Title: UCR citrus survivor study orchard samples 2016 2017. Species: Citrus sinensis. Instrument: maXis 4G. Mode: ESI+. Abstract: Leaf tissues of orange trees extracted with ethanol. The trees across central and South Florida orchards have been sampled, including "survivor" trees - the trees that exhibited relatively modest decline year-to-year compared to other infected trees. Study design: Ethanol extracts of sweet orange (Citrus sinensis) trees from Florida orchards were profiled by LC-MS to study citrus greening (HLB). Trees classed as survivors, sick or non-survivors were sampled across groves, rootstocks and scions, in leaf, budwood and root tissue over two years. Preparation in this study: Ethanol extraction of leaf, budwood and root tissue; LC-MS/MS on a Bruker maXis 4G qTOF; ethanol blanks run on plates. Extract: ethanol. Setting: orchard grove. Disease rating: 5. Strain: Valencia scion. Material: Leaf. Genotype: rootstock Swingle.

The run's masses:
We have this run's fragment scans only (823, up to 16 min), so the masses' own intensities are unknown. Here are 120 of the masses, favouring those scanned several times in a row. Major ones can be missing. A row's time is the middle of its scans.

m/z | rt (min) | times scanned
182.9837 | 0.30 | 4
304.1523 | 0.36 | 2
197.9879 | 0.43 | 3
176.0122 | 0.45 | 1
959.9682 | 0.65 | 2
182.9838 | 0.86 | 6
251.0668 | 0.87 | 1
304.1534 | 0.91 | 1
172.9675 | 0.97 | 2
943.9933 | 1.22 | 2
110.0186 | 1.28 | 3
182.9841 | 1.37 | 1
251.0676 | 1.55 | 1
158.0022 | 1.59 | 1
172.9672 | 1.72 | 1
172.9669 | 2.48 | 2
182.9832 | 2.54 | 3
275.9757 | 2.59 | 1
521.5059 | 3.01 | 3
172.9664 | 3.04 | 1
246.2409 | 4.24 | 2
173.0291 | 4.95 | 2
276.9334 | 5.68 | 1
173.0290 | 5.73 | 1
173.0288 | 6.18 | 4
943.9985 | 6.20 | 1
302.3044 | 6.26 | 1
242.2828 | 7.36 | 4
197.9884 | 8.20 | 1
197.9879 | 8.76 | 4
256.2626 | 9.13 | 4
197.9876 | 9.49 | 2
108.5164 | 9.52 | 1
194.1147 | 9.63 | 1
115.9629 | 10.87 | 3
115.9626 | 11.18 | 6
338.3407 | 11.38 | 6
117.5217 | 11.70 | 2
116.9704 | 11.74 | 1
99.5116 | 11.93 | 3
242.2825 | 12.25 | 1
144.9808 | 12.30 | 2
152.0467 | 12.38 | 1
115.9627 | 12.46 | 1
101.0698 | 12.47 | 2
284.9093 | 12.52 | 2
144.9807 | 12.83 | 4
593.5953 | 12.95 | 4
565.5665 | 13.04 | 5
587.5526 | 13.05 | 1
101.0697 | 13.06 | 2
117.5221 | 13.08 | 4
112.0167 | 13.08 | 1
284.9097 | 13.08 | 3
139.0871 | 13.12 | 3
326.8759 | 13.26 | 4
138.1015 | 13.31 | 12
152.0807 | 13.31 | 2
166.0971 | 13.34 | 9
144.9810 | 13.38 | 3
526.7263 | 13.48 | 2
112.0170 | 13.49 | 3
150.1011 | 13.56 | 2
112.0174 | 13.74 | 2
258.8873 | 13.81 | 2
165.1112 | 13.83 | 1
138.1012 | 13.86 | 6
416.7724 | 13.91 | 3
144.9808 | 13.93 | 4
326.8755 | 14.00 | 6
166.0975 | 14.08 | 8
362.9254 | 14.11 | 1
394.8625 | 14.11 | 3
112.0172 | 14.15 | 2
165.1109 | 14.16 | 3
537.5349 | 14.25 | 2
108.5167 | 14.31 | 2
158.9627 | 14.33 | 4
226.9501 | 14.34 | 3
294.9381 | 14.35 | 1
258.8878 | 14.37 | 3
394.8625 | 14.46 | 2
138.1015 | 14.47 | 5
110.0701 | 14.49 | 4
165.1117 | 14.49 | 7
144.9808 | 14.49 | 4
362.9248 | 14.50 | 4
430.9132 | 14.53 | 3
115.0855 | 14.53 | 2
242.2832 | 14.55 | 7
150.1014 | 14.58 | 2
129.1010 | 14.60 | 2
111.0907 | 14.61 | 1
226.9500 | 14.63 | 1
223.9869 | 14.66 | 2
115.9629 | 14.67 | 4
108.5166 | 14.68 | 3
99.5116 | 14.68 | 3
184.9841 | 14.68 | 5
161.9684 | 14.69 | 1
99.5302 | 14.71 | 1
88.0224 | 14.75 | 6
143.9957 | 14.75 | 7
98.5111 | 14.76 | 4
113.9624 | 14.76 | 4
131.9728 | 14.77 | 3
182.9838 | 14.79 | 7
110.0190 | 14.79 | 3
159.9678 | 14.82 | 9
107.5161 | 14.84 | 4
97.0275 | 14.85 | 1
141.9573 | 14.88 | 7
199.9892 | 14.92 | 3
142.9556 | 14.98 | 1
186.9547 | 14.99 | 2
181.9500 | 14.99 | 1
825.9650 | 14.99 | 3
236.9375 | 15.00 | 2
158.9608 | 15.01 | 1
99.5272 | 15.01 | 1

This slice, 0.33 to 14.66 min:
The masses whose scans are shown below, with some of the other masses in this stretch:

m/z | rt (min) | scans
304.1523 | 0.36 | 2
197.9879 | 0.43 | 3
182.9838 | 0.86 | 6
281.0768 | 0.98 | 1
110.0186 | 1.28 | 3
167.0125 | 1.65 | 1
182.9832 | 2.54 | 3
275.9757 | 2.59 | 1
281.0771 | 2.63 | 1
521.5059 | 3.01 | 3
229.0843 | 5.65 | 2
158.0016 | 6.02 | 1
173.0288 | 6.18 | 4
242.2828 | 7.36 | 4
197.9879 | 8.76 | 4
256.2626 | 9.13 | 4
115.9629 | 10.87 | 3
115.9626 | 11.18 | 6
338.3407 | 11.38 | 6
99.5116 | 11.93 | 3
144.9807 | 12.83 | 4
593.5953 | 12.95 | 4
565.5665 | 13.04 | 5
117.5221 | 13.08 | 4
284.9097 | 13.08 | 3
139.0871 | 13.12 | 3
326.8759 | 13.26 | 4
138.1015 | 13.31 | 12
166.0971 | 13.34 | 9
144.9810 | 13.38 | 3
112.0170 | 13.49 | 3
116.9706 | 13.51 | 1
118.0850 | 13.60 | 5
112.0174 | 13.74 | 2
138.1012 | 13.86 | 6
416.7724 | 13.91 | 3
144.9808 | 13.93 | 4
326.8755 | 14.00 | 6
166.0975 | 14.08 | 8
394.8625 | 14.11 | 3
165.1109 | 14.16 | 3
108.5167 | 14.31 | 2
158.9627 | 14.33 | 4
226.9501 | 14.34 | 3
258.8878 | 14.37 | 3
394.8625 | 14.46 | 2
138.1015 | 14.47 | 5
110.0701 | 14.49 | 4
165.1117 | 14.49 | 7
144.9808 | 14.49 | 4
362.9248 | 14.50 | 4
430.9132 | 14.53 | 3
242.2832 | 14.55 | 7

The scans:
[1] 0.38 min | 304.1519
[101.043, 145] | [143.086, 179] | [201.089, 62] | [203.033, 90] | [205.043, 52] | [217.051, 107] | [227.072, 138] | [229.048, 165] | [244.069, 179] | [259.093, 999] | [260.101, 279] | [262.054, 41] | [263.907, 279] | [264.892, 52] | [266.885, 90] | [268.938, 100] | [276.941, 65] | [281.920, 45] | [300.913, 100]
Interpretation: Ion formula probably C17H22NO4+. This scan alone may not settle the call. Some main peaks are unassigned, so the spectrum may be mixed.

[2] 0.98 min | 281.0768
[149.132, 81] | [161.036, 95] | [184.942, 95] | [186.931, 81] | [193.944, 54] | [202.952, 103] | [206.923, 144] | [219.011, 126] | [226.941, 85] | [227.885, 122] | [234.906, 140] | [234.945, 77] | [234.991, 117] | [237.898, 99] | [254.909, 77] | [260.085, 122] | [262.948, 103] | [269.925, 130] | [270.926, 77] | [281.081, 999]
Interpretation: Ion formula C15H14NaO4+; adduct and structure open. Another ion of the same compound would help confirm this.

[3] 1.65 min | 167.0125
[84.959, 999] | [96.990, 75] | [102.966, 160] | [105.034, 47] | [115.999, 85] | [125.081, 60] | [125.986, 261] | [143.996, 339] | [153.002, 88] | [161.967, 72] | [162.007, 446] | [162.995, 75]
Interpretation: Reads as calcium adduct ion (CaC5H7N2O2+). Confidence 0.86.

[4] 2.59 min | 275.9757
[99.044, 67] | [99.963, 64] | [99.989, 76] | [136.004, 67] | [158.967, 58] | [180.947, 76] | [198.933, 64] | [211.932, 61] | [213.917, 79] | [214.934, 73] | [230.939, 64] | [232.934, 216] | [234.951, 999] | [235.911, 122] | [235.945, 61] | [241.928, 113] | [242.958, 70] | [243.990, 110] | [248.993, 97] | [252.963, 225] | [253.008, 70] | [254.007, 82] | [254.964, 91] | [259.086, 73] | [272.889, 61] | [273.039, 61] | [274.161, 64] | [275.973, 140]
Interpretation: Likely inorganic or metal-containing ion. This scan alone may not settle the call. Confidence 0.55.

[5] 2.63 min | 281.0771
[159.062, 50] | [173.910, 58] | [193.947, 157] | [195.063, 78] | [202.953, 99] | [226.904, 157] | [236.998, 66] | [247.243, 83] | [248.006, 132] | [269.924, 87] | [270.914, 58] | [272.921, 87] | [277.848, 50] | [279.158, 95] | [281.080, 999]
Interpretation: Ion formula C15H14NaO4+; adduct and structure open. Another ion of the same compound would help confirm this.

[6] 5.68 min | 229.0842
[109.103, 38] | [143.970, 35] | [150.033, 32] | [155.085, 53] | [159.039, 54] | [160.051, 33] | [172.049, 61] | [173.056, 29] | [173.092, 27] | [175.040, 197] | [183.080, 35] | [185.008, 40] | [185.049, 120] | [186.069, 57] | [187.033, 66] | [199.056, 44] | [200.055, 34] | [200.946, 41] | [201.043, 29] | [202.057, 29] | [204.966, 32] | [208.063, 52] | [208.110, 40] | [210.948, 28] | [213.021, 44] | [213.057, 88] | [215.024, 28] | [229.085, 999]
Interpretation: Ion formula C14H13O3+; adduct and structure open. This scan alone may not settle the call.

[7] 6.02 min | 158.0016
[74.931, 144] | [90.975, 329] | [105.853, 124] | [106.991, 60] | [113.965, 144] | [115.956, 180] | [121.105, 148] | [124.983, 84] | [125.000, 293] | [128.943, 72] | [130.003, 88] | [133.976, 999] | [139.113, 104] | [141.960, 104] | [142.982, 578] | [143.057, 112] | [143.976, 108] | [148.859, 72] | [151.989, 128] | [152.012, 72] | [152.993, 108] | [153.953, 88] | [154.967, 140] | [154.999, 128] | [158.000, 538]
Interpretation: Likely inorganic or metal-containing ion. This scan alone may not settle the call. Confidence 0.71.

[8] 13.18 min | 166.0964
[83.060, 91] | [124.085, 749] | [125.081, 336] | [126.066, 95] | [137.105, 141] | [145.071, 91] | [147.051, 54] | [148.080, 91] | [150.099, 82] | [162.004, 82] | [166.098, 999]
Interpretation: Ion C8H12N3O+, likely [M+H]+ of C8H11N3O; structure open. This scan alone may not settle the call. Confidence 0.84.
Peak formulas, by exact mass:
83.060 C4H7N2+ (C4H5NO lost)
124.085 C6H10N3+ (C2H2O lost)
126.066 C5H8N3O+ (C3H4 lost)
166.098 precursor
Ranked candidates for C8H11N3O [M+H]+:
0.28 N-(4,6-dimethylpyrimidin-2-yl)acetamide, CC(=O)Nc1nc(C)cc(C)n1
0.04 N-(2,4-diaminophenyl)acetamide, CC(=O)Nc1ccc(N)cc1N
0.68 none of these

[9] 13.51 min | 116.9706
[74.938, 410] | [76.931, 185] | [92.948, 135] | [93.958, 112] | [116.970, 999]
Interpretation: Likely inorganic or metal-containing ion. Confidence 0.80.

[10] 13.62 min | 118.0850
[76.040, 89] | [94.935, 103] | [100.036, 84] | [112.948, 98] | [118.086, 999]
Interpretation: Ion formula probably C5H12NO2+. This scan alone may not settle the call.

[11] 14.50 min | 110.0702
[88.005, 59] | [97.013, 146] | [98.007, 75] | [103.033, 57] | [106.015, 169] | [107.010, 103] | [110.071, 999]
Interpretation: Ion formula probably C5H8N3+. This scan alone may not settle the call.

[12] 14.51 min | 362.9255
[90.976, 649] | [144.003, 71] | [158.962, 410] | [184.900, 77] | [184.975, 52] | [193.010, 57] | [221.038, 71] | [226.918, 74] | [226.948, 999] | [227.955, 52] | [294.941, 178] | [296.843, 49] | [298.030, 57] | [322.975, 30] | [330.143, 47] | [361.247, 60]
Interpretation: Likely salt cluster ion. Confidence 0.80.

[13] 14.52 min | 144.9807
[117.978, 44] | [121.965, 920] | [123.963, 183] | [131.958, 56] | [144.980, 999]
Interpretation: Likely inorganic or metal-containing ion. Confidence 0.80.

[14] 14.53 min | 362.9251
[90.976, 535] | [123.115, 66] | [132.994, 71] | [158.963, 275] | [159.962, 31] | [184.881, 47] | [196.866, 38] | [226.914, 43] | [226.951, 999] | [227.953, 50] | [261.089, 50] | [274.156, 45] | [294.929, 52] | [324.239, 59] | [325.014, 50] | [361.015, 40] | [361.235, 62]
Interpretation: Likely salt cluster ion. Confidence 0.80.

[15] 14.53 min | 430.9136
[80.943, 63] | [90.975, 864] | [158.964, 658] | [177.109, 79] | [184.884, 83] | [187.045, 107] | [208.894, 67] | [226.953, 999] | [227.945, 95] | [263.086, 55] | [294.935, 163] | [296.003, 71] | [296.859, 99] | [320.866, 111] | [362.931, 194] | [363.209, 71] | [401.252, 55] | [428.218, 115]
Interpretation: Likely salt cluster ion. Confidence 0.80.

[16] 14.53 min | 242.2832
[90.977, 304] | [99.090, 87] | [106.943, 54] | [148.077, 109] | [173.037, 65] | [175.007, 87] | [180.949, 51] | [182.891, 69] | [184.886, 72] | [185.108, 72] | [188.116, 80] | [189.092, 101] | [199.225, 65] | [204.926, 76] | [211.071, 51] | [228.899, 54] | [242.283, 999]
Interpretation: Ion formula C16H36N+; adduct and structure open. This scan alone may not settle the call.

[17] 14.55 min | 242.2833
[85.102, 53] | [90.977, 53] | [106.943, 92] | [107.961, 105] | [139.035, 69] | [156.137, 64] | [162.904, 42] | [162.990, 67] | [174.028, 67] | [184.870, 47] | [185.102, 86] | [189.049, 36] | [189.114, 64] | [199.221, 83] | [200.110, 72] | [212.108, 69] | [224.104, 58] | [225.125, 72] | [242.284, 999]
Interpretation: Ion formula probably C16H36N+. This scan alone may not settle the call.

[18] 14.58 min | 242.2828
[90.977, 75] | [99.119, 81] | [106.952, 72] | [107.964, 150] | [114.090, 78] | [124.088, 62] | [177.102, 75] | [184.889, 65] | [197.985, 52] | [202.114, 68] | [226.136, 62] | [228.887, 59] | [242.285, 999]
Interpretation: Ion formula C16H36N+; adduct and structure open. This scan alone may not settle the call.

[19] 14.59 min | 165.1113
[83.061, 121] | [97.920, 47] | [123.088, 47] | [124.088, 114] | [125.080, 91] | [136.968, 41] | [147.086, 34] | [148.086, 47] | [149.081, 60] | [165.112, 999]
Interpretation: Ion formula probably C6H14N4Na+. The call may need more than this one scan. Confidence 0.68.
Peak formulas, by exact mass:
83.061 C4H7N2+ (C2H7N2Na lost)
123.088 C5H12N2Na+ (CH2N2 lost)
124.088 C6H10N3+
148.086 C6H11N3Na+ (NH3 lost)
165.112 precursor

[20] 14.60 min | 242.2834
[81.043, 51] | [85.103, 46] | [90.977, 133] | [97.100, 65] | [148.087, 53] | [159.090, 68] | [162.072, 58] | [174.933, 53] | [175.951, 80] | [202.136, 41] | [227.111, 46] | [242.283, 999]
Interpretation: Ion formula probably C16H36N+.

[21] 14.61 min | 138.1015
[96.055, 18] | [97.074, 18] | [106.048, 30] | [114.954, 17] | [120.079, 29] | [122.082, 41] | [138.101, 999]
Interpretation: Ion formula probably C7H12N3+. This scan alone may not settle the call.

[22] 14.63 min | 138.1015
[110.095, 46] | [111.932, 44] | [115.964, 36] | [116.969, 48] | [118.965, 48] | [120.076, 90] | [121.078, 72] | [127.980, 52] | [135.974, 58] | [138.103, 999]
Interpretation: Ion formula C7H12N3+; adduct and structure open. This scan alone may not settle the call.

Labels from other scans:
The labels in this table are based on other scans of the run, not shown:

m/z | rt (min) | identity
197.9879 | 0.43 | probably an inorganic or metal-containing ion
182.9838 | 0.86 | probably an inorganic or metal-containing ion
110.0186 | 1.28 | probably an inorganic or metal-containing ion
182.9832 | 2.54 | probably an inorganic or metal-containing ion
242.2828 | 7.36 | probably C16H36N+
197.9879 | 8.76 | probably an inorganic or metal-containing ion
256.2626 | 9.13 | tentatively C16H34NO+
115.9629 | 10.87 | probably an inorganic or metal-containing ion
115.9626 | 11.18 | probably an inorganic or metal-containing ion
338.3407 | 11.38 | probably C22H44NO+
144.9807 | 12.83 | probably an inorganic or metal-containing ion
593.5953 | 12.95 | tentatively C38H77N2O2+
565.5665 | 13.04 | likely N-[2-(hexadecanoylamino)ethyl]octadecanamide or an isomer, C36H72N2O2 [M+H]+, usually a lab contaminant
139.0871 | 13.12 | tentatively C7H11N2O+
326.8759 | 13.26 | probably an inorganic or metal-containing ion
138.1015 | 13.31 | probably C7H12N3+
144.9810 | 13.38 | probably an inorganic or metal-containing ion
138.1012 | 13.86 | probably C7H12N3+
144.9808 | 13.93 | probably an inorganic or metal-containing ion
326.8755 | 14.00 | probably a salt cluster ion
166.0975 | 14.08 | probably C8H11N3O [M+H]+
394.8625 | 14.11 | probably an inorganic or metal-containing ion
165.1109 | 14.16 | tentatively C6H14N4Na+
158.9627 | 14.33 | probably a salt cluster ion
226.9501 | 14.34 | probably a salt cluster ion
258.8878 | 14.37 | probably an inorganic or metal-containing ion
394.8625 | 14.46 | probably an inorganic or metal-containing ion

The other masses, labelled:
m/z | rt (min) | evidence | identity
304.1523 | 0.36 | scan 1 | tentatively C17H22NO4+ (the spectrum may be mixed)
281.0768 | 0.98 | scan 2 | probably C15H14NaO4+
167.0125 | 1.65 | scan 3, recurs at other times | probably a calcium adduct ion (perhaps background, or a peak's tail)
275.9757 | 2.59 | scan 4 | probably an inorganic or metal-containing ion
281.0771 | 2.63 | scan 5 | probably C15H14NaO4+
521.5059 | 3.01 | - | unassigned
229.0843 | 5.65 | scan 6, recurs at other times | probably C14H13O3+ (perhaps background, or a peak's tail)
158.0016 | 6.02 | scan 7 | probably an inorganic or metal-containing ion
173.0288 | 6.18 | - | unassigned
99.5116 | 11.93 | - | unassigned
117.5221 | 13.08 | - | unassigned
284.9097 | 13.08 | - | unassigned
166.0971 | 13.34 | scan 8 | probably C8H11N3O [M+H]+
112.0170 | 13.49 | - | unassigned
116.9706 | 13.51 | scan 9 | probably an inorganic or metal-containing ion
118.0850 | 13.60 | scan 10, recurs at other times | tentatively C5H12NO2+ (perhaps background, or a peak's tail)
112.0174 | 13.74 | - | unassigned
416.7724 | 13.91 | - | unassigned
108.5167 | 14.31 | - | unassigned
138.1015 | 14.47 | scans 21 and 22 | tentatively C7H12N3+
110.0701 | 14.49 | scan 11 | tentatively C5H8N3+
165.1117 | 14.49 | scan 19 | tentatively C6H14N4Na+
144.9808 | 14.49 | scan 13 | probably an inorganic or metal-containing ion
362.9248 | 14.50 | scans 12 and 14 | probably a salt cluster ion
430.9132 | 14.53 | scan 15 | probably a salt cluster ion
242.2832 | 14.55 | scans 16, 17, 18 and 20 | probably C16H36N+